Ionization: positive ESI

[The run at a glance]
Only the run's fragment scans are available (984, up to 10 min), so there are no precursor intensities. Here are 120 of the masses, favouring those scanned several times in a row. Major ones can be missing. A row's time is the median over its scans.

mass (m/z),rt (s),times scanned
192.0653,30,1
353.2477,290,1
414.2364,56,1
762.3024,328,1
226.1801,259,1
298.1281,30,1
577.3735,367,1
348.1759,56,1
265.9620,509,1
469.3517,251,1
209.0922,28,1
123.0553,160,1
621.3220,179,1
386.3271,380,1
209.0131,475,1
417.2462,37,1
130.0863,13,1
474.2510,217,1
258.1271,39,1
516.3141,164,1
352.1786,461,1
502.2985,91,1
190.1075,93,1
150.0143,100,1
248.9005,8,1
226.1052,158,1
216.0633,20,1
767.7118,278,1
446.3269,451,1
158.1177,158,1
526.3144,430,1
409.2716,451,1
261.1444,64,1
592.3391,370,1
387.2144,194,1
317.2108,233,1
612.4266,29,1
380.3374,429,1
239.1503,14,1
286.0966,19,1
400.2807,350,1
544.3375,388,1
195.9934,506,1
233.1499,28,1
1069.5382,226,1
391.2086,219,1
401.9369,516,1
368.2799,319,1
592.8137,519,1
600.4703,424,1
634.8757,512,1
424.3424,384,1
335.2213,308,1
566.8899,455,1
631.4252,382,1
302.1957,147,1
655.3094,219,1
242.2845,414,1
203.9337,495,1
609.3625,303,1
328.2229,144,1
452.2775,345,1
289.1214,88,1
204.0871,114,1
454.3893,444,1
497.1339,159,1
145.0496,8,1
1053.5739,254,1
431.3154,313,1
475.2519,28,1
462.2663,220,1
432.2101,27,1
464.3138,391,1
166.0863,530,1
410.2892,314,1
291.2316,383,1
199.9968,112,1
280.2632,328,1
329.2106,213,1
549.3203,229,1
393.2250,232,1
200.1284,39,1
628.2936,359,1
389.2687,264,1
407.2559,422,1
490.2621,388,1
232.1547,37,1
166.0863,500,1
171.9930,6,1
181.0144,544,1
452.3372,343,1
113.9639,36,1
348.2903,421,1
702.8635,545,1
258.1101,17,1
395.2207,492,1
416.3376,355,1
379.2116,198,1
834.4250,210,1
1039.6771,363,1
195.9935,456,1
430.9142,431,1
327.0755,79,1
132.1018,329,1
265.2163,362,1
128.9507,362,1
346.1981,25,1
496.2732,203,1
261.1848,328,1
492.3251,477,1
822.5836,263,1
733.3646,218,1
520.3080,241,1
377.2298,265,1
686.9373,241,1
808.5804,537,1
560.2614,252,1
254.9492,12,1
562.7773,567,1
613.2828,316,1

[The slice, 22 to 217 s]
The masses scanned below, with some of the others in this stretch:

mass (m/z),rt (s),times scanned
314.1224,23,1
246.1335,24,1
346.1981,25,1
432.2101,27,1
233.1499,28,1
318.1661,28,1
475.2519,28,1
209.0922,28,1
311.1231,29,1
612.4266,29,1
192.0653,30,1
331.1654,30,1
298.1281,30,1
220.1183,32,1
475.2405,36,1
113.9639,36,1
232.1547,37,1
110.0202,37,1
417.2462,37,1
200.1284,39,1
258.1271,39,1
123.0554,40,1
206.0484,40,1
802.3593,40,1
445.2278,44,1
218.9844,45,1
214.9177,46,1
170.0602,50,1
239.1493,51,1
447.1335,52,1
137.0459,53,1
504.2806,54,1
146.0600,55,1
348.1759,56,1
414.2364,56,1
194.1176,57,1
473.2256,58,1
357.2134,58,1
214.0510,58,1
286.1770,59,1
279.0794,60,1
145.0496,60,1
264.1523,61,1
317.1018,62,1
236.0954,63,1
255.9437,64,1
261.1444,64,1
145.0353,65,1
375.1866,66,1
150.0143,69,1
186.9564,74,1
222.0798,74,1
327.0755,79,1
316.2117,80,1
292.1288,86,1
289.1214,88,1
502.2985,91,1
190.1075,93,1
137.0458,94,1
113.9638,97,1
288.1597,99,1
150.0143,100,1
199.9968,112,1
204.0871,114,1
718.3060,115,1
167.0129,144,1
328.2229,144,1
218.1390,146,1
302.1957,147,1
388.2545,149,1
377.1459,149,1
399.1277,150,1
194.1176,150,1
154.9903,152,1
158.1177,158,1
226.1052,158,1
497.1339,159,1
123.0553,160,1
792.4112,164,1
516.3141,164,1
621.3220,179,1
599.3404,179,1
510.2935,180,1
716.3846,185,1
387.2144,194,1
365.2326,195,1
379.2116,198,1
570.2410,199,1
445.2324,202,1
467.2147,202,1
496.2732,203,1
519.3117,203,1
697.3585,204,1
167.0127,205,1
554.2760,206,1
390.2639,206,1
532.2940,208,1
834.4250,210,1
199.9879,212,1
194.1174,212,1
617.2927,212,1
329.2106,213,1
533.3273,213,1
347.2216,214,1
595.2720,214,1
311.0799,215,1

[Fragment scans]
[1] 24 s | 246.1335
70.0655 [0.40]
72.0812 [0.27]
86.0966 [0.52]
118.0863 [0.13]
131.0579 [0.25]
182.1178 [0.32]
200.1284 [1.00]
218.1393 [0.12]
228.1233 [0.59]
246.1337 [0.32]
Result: Ion formula C11H20NO5+; adduct and structure open.
Assigned peaks: m/z 70.0655 C4H8N+ (C7H12O5 lost) | m/z 72.0812 C4H10N+ (C7H10O5 lost) | m/z 86.0966 C5H12N+ (C6H8O5 lost) | m/z 118.0863 C5H12NO2+ (C6H8O3 lost) | m/z 182.1178 C10H16NO2+ (CH2O2 + H2O lost) | m/z 200.1284 C10H18NO3+ (CH2O2 lost) | m/z 218.1393 C10H20NO4+ (CO lost) | m/z 228.1233 C11H18NO4+ (H2O lost) | m/z 246.1337 C11H20NO5+ (precursor)

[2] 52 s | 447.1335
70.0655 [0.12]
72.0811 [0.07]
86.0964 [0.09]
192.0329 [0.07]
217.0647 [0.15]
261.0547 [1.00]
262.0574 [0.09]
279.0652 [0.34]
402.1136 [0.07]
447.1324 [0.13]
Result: Candidate ion formulas, none certain: C20H23N4O6S+, score 0.86. Top candidate: [M+H]+ of C20H22N4O6S. If C20H23N4O6S+: fragment formulas: 402.1136 C19H20N3O5S+, 192.0329 C6H10NO4S+, 86.0964 C5H12N+, 72.0811 C4H10N+, 70.0655 C4H8N+.

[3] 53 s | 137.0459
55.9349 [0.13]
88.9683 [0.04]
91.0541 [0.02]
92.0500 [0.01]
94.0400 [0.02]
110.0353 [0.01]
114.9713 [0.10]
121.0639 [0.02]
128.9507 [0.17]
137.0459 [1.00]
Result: Best ion formula, uncertain: C5H5N4O+. This scan alone may not settle the call.

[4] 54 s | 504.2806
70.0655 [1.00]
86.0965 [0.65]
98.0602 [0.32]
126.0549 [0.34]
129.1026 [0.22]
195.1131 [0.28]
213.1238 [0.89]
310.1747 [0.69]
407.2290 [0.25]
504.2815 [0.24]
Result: Likely O=C(O)C1CCCN1C(=O)C1CCCN1C(=O)C1CCCN1C(=O)C1CCCN1C(=O)C1CCCN1 or a close isomer (C25H37N5O6, [M+H]+).
Assigned peaks: m/z 70.0655 C4H8N+ | m/z 86.0965 C5H12N+ | m/z 98.0602 C5H8NO+ | m/z 126.0549 C6H8NO2+ | m/z 129.1026 C6H13N2O+ | m/z 195.1131 C10H15N2O2+ | m/z 213.1238 C10H17N2O3+ | m/z 407.2290 C20H31N4O5+ (C5H7NO lost) | m/z 504.2815 C25H38N5O6+ (precursor)

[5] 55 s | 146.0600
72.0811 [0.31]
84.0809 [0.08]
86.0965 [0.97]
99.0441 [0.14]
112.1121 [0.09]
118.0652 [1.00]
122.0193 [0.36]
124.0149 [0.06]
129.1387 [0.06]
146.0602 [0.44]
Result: Ion formula C9H8NO+; adduct and structure open. Some main peaks are unassigned, so the spectrum may be mixed.

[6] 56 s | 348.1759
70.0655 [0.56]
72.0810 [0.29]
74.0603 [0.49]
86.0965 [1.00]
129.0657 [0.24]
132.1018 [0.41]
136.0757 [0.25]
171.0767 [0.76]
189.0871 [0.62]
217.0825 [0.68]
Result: [M+H]+ of C14H25N3O7; a weak lead is Thr-Asp-Ile, CCC(C)C(NC(=O)C(CC(=O)O)NC(=O)C(N)C(C)O)C(=O)O or something close to it.
Possible structures for C14H25N3O7 [M+H]+ (probability): Thr-Asp-Ile, CCC(C)C(NC(=O)C(CC(=O)O)NC(=O)C(N)C(C)O)C(=O)O, p=29% | Thr-Asp-Leu, CC(C)CC(NC(=O)C(CC(=O)O)NC(=O)C(N)C(C)O)C(=O)O, p=10% | not listed, p=61%
Assigned peaks: m/z 70.0655 C4H8N+ | m/z 72.0810 C4H10N+ | m/z 74.0603 C3H8NO+ | m/z 86.0965 C5H12N+ | m/z 129.0657 C5H9N2O2+ | m/z 132.1018 C6H14NO2+ | m/z 136.0757 C8H10NO+ | m/z 171.0767 C7H11N2O3+ (C7H15NO4 lost) | m/z 189.0871 C7H13N2O4+ (C7H13NO3 lost) | m/z 217.0825 C8H13N2O5+ (C6H13NO2 lost)

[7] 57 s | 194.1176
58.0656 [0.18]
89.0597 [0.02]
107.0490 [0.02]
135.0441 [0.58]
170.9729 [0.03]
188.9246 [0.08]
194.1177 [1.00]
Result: [M]+ of C11H16NO2; best candidate, uncertain: (4-carboxyphenyl)methyl-trimethylazanium, C[N+](C)(C)Cc1ccc(C(=O)O)cc1.
Possible structures for C11H16NO2 [M]+ (probability): (4-carboxyphenyl)methyl-trimethylazanium, C[N+](C)(C)Cc1ccc(C(=O)O)cc1, p=56% | (3-carboxyphenyl)methyl-trimethylazanium, C[N+](C)(C)Cc1cccc(C(=O)O)c1, p=6% | not listed, p=38%
Assigned peaks: m/z 58.0656 C3H8N+ (C8H8O2 lost) | m/z 107.0490 C7H7O+ (C4H9NO lost) | m/z 135.0441 C8H7O2+ (C3H9N lost) | m/z 194.1177 C11H16NO2+ (precursor)

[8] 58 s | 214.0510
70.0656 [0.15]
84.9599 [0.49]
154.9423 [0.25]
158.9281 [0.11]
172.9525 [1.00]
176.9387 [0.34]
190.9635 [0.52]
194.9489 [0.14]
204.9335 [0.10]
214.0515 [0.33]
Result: Ion formula C7H13NNaO3S+; adduct and structure open. This ion alone may not settle the call. Some main peaks are unassigned, so the spectrum may be mixed.

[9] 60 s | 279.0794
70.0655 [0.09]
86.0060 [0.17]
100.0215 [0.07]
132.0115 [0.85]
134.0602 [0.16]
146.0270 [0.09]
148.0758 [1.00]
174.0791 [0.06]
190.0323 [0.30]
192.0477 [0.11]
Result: [M+H]+ of C13H14N2O3S; best candidate, uncertain: O=C(O)C1CSC(Cc2c[nH]c3ccc(O)cc23)N1.
Possible structures for C13H14N2O3S [M+H]+ (probability): O=C(O)C1CSC(Cc2c[nH]c3ccc(O)cc23)N1, p=66% | not listed, p=34%
Assigned peaks: m/z 70.0655 C4H8N+ | m/z 86.0060 C3H4NS+ (C10H11NO3 lost) | m/z 100.0215 C4H6NS+ (C9H9NO3 lost) | m/z 132.0115 C4H6NO2S+ (C9H9NO lost) | m/z 134.0602 C8H8NO+ (C5H7NO2S lost) | m/z 146.0270 C5H8NO2S+ (C8H7NO lost) | m/z 148.0758 C9H10NO+ (C4H5NO2S lost) | m/z 190.0323 C10H8NOS+ (C3H7NO2 lost) | m/z 192.0477 C10H10NOS+ (C3H5NO2 lost)

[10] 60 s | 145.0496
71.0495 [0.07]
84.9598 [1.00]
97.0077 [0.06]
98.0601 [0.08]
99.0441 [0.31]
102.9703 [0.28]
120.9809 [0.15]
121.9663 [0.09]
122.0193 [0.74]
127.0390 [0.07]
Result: Best ion formula, uncertain: C6H9O4+. Some main peaks are unassigned, so the spectrum may be mixed.

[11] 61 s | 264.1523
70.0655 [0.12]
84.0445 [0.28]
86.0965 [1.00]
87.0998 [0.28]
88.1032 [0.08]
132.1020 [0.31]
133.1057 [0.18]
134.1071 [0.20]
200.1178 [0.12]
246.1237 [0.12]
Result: Small ions: 86.0965 C5H12N+, 70.0655 C4H8N+. Often a marker: 86.0965 (leucine or isoleucine immonium); isomers are possible.

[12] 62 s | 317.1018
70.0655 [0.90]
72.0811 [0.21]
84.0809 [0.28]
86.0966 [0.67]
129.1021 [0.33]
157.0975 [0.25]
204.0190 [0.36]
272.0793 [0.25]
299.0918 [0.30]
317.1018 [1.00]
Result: Neutral losses: H2O to 299.0918. Small ions: 157.0975 C7H13N2O2+, 86.0966 C5H12N+, 84.0809 C5H10N+, 72.0811 C4H10N+, 70.0655 C4H8N+. Often a marker: 86.0966 (leucine or isoleucine immonium), 84.0809 (lysine or pipecolate immonium), 70.0655 (proline immonium); isomers are possible.

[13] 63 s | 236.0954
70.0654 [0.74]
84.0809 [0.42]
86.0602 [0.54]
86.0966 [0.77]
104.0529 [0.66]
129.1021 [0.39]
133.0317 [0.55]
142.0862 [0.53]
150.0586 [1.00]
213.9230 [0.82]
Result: Likely formula C9H17NO4S ([M+H]+, ion C9H18NO4S+). Class: Carboxylic acids and derivatives.
Possible structures for C9H17NO4S [M+H]+ (probability): 2-(3-methoxypropanoylamino)-4-methylsulfanylbutanoic acid, COCCC(=O)NC(CCSC)C(=O)O, p=17% | 2-(3-hydroxybutanoylamino)-4-methylsulfanylbutanoic acid, CSCCC(NC(=O)CC(C)O)C(=O)O (in silico), p=9% | CSCCC(NC(=O)C(C)CO)C(=O)O (in silico), p=6% | not listed, p=68%
Assigned peaks: m/z 70.0654 C4H8N+ (C5H10O4S lost) | m/z 84.0809 C5H10N+ (C4H8O4S lost) | m/z 86.0602 C4H8NO+ (C5H10O3S lost) | m/z 86.0966 C5H12N+ (C4H6O4S lost) | m/z 104.0529 C4H10NS+ (C5H8O4 lost) | m/z 133.0317 C5H9O2S+ (C4H9NO2 lost) | m/z 142.0862 C7H12NO2+ (C2H6O2S lost) | m/z 150.0586 C5H12NO2S+ (C4H6O2 lost)

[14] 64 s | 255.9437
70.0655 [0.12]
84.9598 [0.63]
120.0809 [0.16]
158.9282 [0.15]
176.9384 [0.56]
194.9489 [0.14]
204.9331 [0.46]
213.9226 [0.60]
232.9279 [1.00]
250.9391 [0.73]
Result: Likely inorganic or metal-containing ion.

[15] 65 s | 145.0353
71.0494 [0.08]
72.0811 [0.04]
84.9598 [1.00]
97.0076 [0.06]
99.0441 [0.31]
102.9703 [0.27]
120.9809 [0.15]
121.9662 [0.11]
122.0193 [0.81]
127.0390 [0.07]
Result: Small ions: 99.0441 C5H7O2+, 71.0494 C4H7O+.

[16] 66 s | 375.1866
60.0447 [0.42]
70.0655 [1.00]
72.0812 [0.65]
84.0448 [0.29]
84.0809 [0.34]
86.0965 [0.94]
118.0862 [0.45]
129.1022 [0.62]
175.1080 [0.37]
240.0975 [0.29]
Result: Likely formula C15H26N4O7 ([M+H]+, ion C15H27N4O7+).
Possible structures for C15H26N4O7 [M+H]+ (probability): CC(=O)NC(C)C(=O)NC(CO)C(=O)NCC(=O)NC(C(=O)O)C(C)C (in silico), p=22% | not listed, p=78%
Assigned peaks: m/z 60.0447 C2H6NO+ | m/z 70.0655 C4H8N+ | m/z 72.0812 C4H10N+ | m/z 84.0448 C4H6NO+ | m/z 84.0809 C5H10N+ | m/z 86.0965 C5H12N+ | m/z 118.0862 C5H12NO2+ | m/z 129.1022 C6H13N2O+ | m/z 175.1080 C7H15N2O3+ | m/z 240.0975 C10H14N3O4+ (C5H13NO3 lost)

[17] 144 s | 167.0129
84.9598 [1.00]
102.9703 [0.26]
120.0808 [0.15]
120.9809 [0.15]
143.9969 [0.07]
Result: Probably not a sample metabolite as such: calcium adduct ion, CaC5H7N2O2+.

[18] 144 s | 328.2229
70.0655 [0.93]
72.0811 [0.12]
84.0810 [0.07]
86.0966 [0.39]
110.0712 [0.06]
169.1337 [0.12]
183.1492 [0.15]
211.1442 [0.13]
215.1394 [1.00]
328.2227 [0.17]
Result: Likely formula C16H29N3O4 ([M+H]+, ion C16H30N3O4+).
Possible structures for C16H29N3O4 [M+H]+ (probability): Ile-Pro-Val, CCC(C)C(N)C(=O)N1CCCC1C(=O)NC(C(=O)O)C(C)C, p=28% | Leu-Pro-Val, CC(C)CC(N)C(=O)N1CCCC1C(=O)NC(C(=O)O)C(C)C, p=10% | CCC(C)C(NC(=O)C1CCCN1C(=O)C(N)C(C)C)C(=O)O, p=3% | not listed, p=59%
Assigned peaks: m/z 70.0655 C4H8N+ | m/z 72.0811 C4H10N+ | m/z 84.0810 C5H10N+ | m/z 86.0966 C5H12N+ | m/z 110.0712 C5H8N3+ | m/z 169.1337 C9H17N2O+ (C7H13NO3 lost) | m/z 183.1492 C10H19N2O+ (C6H11NO3 lost) | m/z 211.1442 C11H19N2O2+ (C5H11NO2 lost) | m/z 215.1394 C10H19N2O3+ (C6H11NO lost) | m/z 328.2227 C16H30N3O4+ (precursor)

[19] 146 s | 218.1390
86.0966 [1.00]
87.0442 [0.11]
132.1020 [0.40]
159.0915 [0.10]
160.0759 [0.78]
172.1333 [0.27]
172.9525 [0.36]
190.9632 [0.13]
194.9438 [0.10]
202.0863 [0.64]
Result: Ion formula C10H20NO4+; adduct and structure open. This scan alone may not settle the call. Some main peaks are unassigned, so the spectrum may be mixed.

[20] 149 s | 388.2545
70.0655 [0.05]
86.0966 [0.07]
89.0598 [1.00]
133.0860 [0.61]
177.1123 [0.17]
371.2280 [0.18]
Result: [M+NH4]+ of C16H34O9, probably Octaethylene glycol, OCCOCCOCCOCCOCCOCCOCCOCCO.
Possible structures for C16H34O9 [M+NH4]+ (probability): Octaethylene glycol, OCCOCCOCCOCCOCCOCCOCCOCCO, p=90% | not listed, p=10%
Assigned peaks: m/z 89.0598 C4H9O2+ | m/z 133.0860 C6H13O3+ | m/z 177.1123 C8H17O4+ | m/z 371.2280 C16H35O9+ (NH3 lost)

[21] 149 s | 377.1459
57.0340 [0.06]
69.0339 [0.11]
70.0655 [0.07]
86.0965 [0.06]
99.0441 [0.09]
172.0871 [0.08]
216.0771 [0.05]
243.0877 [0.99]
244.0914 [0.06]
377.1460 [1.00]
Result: Riboflavin, C17H20N4O6, [M+H]+, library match (level 2). SMILES Cc1cc2nc3c(O)nc(=O)nc-3n(CC(O)C(O)C(O)CO)c2cc1C.
Assigned peaks: m/z 57.0340 C3H5O+ | m/z 69.0339 C4H5O+ | m/z 99.0441 C5H7O2+ | m/z 172.0871 C10H10N3+ | m/z 216.0771 C11H10N3O2+ (C6H11NO4 lost) | m/z 377.1460 C17H21N4O6+ (precursor)

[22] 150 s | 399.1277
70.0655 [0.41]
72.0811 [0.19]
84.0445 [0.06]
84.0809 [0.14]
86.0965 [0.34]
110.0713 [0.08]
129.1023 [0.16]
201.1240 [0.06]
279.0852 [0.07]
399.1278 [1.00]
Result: Appears at about the same time as scan 21, and the two masses fit one molecule, C17H20N4O6, as [M+H]+ there and [M+Na]+ here. [M+Na]+ of C17H20N4O6, probably Riboflavin, Cc1cc2nc3c(=O)[nH]c(=O)nc-3n(CC(O)C(O)C(O)CO)c2cc1C.
Possible structures for C17H20N4O6 [M+Na]+ (probability): Riboflavin, Cc1cc2nc3c(=O)[nH]c(=O)nc-3n(CC(O)C(O)C(O)CO)c2cc1C, p=75% | not listed, p=25%
Assigned peaks: m/z 70.0655 C4H8N+ | m/z 72.0811 C4H10N+ | m/z 84.0445 C4H6NO+ | m/z 84.0809 C5H10N+ | m/z 86.0965 C5H12N+ | m/z 110.0713 C5H8N3+ | m/z 129.1023 C6H13N2O+ | m/z 201.1240 C9H17N2O3+ (C8H3N2NaO3 lost) | m/z 399.1278 C17H20N4NaO6+ (precursor)

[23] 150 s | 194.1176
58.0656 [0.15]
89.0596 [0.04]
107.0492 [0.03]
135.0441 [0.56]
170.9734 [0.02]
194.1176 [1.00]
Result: [M]+ of C11H16NO2; best candidate, uncertain: (4-carboxyphenyl)methyl-trimethylazanium, C[N+](C)(C)Cc1ccc(C(=O)O)cc1.
Possible structures for C11H16NO2 [M]+ (probability): (4-carboxyphenyl)methyl-trimethylazanium, C[N+](C)(C)Cc1ccc(C(=O)O)cc1, p=57% | (3-carboxyphenyl)methyl-trimethylazanium, C[N+](C)(C)Cc1cccc(C(=O)O)c1, p=6% | not listed, p=37%
Assigned peaks: m/z 58.0656 C3H8N+ (C8H8O2 lost) | m/z 107.0492 C7H7O+ (C4H9NO lost) | m/z 135.0441 C8H7O2+ (C3H9N lost) | m/z 194.1176 C11H16NO2+ (precursor)

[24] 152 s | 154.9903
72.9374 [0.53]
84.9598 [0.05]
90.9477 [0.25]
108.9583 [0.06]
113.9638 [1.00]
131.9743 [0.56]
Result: Likely inorganic or metal-containing ion.

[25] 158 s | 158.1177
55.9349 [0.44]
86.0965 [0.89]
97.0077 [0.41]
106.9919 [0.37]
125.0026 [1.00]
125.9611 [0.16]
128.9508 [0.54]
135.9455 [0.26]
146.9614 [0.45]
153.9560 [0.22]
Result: Ion formula C8H16NO2+; adduct and structure open. This scan alone may not settle the call. Some main peaks are unassigned, so the spectrum may be mixed.

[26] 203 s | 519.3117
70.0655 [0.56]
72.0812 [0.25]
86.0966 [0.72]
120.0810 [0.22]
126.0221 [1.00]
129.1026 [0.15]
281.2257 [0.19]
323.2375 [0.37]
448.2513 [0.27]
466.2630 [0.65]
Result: Best ion formula, uncertain: C25H47N2O7S+.
Possible structures for C25H43NO7S [M+NH4]+ (probability): CC(CC(=O)NCCS(=O)(=O)O)C1CCC2C3C(O)C(O)C4CC(O)CCC4(C)C3CCC12C (in silico), p=11% | not listed, p=89%
Assigned peaks: m/z 70.0655 C4H8N+ | m/z 72.0812 C4H10N+ | m/z 86.0966 C5H12N+ | m/z 120.0810 C8H10N+ | m/z 126.0221 C2H8NO3S+ | m/z 129.1026 C6H13N2O+ | m/z 281.2257 C21H29+ | m/z 448.2513 C25H38NO4S+ | m/z 466.2630 C25H40NO5S+ (2 H2O + NH3 lost)

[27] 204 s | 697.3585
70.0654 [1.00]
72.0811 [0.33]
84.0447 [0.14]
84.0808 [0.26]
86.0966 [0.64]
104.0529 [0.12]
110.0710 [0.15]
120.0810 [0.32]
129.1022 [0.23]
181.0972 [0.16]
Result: Best ion formula, uncertain: C35H49N6O9+. This scan alone may not settle the call.
Assigned peaks: m/z 70.0654 C4H8N+ | m/z 72.0811 C4H10N+ | m/z 84.0447 C4H6NO+ | m/z 84.0808 C5H10N+ | m/z 86.0966 C5H12N+ | m/z 110.0710 C5H8N3+ | m/z 120.0810 C8H10N+ | m/z 129.1022 C6H13N2O+ | m/z 181.0972 C9H13N2O2+

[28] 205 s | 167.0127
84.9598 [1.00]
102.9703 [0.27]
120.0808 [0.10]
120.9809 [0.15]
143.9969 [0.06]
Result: Probably not a sample metabolite as such: calcium adduct ion, CaC5H7N2O2+.

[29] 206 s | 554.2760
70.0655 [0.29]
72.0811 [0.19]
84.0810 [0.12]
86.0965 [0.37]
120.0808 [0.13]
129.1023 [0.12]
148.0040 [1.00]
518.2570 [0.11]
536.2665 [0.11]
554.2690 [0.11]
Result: Best ion formula, uncertain: C26H45NNaO8S+.
Possible structures for C26H45NO8S [M+Na]+ (probability): CC(CCC(=O)NCCS(=O)(=O)O)C1CCC2C3C(O)CC4C(O)C(O)CCC4(C)C3CC(O)C12C, p=5% | CC(CCC(=O)NCCS(=O)(=O)O)C1CCC2(O)C3C(O)CC4CC(O)CC(O)C4(C)C3CCC12C, p=4% | CC(CCC(=O)NCCS(=O)(=O)O)C1CCC2C3C(O)C(O)C4CC(O)CCC4(C)C3CC(O)C12C (in silico), p=3% | not listed, p=88%
Assigned peaks: m/z 70.0655 C4H8N+ | m/z 72.0811 C4H10N+ | m/z 84.0810 C5H10N+ | m/z 86.0965 C5H12N+ | m/z 120.0808 C8H10N+ | m/z 536.2665 C26H43NNaO7S+ (H2O lost)

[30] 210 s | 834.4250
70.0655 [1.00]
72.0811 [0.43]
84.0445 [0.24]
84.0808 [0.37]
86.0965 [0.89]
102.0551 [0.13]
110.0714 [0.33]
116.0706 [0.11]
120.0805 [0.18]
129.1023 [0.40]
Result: Small ions: 129.1023 C6H13N2O+, 120.0805 C8H10N+, 116.0706 C5H10NO2+, 110.0714 C5H8N3+, 102.0551 C4H8NO2+, 86.0965 C5H12N+, 84.0808 C5H10N+, 84.0445 C4H6NO+, 72.0811 C4H10N+, 70.0655 C4H8N+. Often a marker: 120.0805 (phenylalanine immonium), 110.0714 (histidine immonium), 86.0965 (leucine or isoleucine immonium); isomers are possible.

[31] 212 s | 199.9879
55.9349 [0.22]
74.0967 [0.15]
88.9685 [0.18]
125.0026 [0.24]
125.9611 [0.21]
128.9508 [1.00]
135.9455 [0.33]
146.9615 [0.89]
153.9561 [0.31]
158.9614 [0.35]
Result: Likely inorganic or metal-containing ion.

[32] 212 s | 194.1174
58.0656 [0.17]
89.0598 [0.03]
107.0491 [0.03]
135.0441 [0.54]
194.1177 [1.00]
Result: [M]+ of C11H16NO2; best candidate, uncertain: (4-carboxyphenyl)methyl-trimethylazanium, C[N+](C)(C)Cc1ccc(C(=O)O)cc1.
Possible structures for C11H16NO2 [M]+ (probability): (4-carboxyphenyl)methyl-trimethylazanium, C[N+](C)(C)Cc1ccc(C(=O)O)cc1, p=58% | (3-carboxyphenyl)methyl-trimethylazanium, C[N+](C)(C)Cc1cccc(C(=O)O)c1, p=6% | not listed, p=36%
Assigned peaks: m/z 58.0656 C3H8N+ (C8H8O2 lost) | m/z 107.0491 C7H7O+ (C4H9NO lost) | m/z 135.0441 C8H7O2+ (C3H9N lost) | m/z 194.1177 C11H16NO2+ (precursor)

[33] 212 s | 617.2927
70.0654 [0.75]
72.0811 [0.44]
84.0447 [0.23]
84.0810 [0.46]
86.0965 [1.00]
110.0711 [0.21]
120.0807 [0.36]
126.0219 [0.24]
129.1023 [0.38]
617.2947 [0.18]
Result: Small ions: 129.1023 C6H13N2O+, 120.0807 C8H10N+, 110.0711 C5H8N3+, 86.0965 C5H12N+, 84.0810 C5H10N+, 84.0447 C4H6NO+, 72.0811 C4H10N+, 70.0654 C4H8N+. Often a marker: 120.0807 (phenylalanine immonium), 110.0711 (histidine immonium), 86.0965 (leucine or isoleucine immonium); isomers are possible.

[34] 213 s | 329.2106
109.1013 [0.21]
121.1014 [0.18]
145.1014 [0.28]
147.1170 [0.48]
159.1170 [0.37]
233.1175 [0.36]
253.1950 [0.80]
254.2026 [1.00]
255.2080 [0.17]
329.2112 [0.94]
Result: Ion formula C21H29O3+; adduct and structure open.
Assigned peaks: m/z 109.1013 C8H13+ | m/z 121.1014 C9H13+ | m/z 145.1014 C11H13+ (C10H16O3 lost) | m/z 147.1170 C11H15+ (C10H14O3 lost) | m/z 159.1170 C12H15+ (C9H14O3 lost) | m/z 233.1175 C14H17O3+ (C7H12 lost) | m/z 253.1950 C19H25+ (C2H4O3 lost) | m/z 254.2026 C19H26+• | m/z 329.2112 C21H29O3+ (precursor)

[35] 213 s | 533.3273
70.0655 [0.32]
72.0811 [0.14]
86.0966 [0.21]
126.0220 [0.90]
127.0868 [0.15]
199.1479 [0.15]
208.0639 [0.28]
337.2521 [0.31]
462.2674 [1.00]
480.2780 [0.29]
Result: Formula C26H45NO7S, ion [M+NH4]+. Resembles Taurocholic acid (CC(CCC(=O)NCCS(=O)(=O)O)C1CCC2C3C(O)CC4CC(O)CCC4(C)C3CC(O)C12C) but not peak for peak; possibly an isomer.
Assigned peaks: m/z 126.0220 C2H8NO3S+ | m/z 199.1479 C15H19+ | m/z 208.0639 C7H14NO4S+ | m/z 462.2674 C26H40NO4S+ | m/z 480.2780 C26H42NO5S+ (2 H2O + NH3 lost)

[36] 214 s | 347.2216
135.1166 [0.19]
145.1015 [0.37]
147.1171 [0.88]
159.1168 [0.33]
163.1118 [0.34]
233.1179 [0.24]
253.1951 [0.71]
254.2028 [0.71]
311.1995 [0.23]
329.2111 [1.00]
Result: Ion formula C21H31O4+; adduct and structure open.
Assigned peaks: m/z 135.1166 C10H15+ | m/z 145.1015 C11H13+ | m/z 147.1171 C11H15+ | m/z 159.1168 C12H15+ (C9H16O4 lost) | m/z 163.1118 C11H15O+ (C10H16O3 lost) | m/z 233.1179 C14H17O3+ (C7H14O lost) | m/z 253.1951 C19H25+ (C2H6O4 lost) | m/z 254.2028 C19H26+• | m/z 311.1995 C21H27O2+ (2 H2O lost) | m/z 329.2111 C21H29O3+ (H2O lost)

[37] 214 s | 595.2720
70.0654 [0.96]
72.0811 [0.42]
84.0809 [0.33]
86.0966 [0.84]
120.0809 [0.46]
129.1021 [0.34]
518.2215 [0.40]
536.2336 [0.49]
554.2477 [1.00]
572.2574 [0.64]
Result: Best ion formula, uncertain: C26H47N2O9S2+. This ion alone may not settle the call.
Assigned peaks: m/z 70.0654 C4H8N+ | m/z 72.0811 C4H10N+ | m/z 84.0809 C5H10N+ | m/z 86.0966 C5H12N+ | m/z 120.0809 C8H10N+ | m/z 129.1021 C6H13N2O+ | m/z 536.2336 C24H42NO8S2+ (C2H5NO lost) | m/z 554.2477 C24H44NO9S2+ (C2H3N lost)

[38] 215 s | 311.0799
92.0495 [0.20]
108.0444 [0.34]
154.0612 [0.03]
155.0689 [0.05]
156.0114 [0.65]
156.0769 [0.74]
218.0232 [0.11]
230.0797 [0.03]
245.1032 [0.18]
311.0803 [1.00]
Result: [M+H]+ of Sulfadimethoxine (C12H14N4O4S); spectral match. COc1cc(NS(=O)(=O)c2ccc(N)cc2)nc(OC)n1 Alternative with the same formula: Sulfadoxine (COc1ncnc(NS(=O)(=O)c2ccc(N)cc2)c1OC).
Assigned peaks: m/z 92.0495 C6H6N+ | m/z 108.0444 C6H6NO+ | m/z 154.0612 C6H8N3O2+ (C6H7NO2S lost) | m/z 156.0114 C6H6NO2S+ (C6H9N3O2 lost) | m/z 156.0769 C6H10N3O2+ (C6H5NO2S lost) | m/z 218.0232 C6H8N3O4S+ (C6H7N lost) | m/z 245.1032 C12H13N4O2+ (H2O2S lost) | m/z 311.0803 C12H15N4O4S+ (precursor)

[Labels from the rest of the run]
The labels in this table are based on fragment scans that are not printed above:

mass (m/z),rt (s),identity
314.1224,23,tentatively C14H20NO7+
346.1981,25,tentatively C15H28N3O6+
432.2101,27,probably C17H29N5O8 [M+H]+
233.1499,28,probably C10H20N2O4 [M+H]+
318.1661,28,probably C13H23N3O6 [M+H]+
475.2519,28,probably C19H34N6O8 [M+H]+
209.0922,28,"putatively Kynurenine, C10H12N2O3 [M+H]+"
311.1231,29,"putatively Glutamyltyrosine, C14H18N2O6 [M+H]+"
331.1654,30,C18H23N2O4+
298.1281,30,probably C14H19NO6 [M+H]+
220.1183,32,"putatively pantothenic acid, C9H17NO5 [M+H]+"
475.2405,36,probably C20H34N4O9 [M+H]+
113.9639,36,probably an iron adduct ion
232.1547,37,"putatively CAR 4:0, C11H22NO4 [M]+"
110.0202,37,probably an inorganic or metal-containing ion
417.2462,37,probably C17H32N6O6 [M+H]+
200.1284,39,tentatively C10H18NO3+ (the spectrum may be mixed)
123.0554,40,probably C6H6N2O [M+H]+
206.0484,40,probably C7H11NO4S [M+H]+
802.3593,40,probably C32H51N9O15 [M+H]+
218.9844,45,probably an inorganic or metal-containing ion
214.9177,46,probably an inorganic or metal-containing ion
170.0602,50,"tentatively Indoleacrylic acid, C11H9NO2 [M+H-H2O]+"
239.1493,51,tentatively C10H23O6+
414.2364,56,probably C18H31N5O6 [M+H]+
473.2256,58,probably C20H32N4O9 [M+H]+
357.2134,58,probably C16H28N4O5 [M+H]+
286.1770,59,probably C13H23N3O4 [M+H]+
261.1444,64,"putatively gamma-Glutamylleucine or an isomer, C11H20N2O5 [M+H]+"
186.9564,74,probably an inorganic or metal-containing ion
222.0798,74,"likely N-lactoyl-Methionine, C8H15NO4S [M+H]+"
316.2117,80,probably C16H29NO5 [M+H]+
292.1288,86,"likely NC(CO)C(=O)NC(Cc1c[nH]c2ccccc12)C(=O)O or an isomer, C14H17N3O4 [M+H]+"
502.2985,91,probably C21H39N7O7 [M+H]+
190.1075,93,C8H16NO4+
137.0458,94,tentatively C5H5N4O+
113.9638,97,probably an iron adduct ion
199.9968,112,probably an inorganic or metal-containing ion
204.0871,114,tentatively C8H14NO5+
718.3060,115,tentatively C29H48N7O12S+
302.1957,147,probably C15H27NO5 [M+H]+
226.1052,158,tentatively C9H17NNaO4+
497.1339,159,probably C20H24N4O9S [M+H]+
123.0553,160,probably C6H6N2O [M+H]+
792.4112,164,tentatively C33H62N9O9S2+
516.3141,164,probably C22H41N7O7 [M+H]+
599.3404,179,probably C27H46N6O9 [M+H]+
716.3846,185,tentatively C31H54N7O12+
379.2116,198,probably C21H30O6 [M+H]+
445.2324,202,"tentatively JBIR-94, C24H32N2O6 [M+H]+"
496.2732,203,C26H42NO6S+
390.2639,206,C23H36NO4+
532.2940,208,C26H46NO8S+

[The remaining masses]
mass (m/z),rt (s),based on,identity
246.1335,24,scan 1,C11H20NO5+
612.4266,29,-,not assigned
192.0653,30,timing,probably [M+H-NH3]+ of the molecule that gives 209.0922 (putatively Kynurenine)
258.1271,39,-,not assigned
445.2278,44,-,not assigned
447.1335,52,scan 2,not assigned
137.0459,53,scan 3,tentatively C5H5N4O+
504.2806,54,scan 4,"likely O=C(O)C1CCCN1C(=O)C1CCCN1C(=O)C1CCCN1C(=O)C1CCCN1C(=O)C1CCCN1 or an isomer, C25H37N5O6 [M+H]+"
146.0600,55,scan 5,probably C9H8NO+ (the spectrum may be mixed)
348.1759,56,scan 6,"tentatively Thr-Asp-Ile or an isomer, C14H25N3O7 [M+H]+"
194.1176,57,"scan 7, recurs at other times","tentatively (4-carboxyphenyl)methyl-trimethylazanium, C11H16NO2 [M]+, usually a lab contaminant (perhaps background, or a peak's tail)"
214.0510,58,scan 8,probably C7H13NNaO3S+ (the spectrum may be mixed)
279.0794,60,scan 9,"tentatively O=C(O)C1CSC(Cc2c[nH]c3ccc(O)cc23)N1, C13H14N2O3S [M+H]+"
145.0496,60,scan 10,tentatively C6H9O4+ (the spectrum may be mixed)
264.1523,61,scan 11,not assigned
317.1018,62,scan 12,not assigned
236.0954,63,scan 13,probably C9H17NO4S [M+H]+
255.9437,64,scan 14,probably an inorganic or metal-containing ion
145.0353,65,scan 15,not assigned
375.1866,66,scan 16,probably C15H26N4O7 [M+H]+
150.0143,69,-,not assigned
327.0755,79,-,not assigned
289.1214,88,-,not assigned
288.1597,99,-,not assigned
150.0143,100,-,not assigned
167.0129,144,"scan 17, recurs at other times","probably a calcium adduct ion (perhaps background, or a peak's tail)"
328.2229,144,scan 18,probably C16H29N3O4 [M+H]+
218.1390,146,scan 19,probably C10H20NO4+ (the spectrum may be mixed)
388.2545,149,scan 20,"likely Octaethylene glycol, C16H34O9 [M+NH4]+, usually a lab contaminant"
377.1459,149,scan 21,"putatively Riboflavin, C17H20N4O6 [M+H]+"
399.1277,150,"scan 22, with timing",probably [M+Na]+ of the molecule that gives 377.1459 (putatively Riboflavin)
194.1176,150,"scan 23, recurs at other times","tentatively (4-carboxyphenyl)methyl-trimethylazanium, C11H16NO2 [M]+, usually a lab contaminant (perhaps background, or a peak's tail)"
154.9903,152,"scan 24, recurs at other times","probably an inorganic or metal-containing ion (perhaps background, or a peak's tail)"
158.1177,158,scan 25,probably C8H16NO2+ (the spectrum may be mixed)
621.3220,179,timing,probably [M+Na]+ of the molecule that gives 599.3404 (C27H46N6O9)
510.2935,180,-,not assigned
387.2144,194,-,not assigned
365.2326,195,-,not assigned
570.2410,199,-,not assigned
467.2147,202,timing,probably [M+Na]+ of the molecule that gives 445.2324 (tentatively JBIR-94)
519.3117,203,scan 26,tentatively C25H47N2O7S+
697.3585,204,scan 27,tentatively C35H49N6O9+
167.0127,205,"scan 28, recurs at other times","probably a calcium adduct ion (perhaps background, or a peak's tail)"
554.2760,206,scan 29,tentatively C26H45NNaO8S+
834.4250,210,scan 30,not assigned
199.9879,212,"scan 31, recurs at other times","probably an inorganic or metal-containing ion (perhaps background, or a peak's tail)"
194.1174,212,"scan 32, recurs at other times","tentatively (4-carboxyphenyl)methyl-trimethylazanium, C11H16NO2 [M]+, usually a lab contaminant (perhaps background, or a peak's tail)"
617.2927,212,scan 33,not assigned
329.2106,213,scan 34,C21H29O3+
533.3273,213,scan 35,"tentatively Taurocholic acid or an isomer, C26H45NO7S [M+NH4]+"
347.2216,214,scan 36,C21H31O4+
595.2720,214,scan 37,tentatively C26H47N2O9S2+
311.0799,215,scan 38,"putatively Sulfadimethoxine or an isomer, C12H14N4O4S [M+H]+, often an added standard"

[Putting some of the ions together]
- At 28 s, 2 masses probably come from one molecule, putatively Kynurenine (C10H12N2O3): 209.0922 [M+H]+ and 192.0653 [M+H-NH3]+.
- At 149 s, 2 masses probably come from one molecule, putatively Riboflavin (C17H20N4O6): 377.1459 [M+H]+ and 399.1277 [M+Na]+.
- At 179 s, 2 masses probably come from one molecule, C27H46N6O9: 599.3404 [M+H]+ and 621.3220 [M+Na]+.
- At 202 s, 2 masses probably come from one molecule, tentatively JBIR-94 (C24H32N2O6): 445.2324 [M+H]+ and 467.2147 [M+Na]+.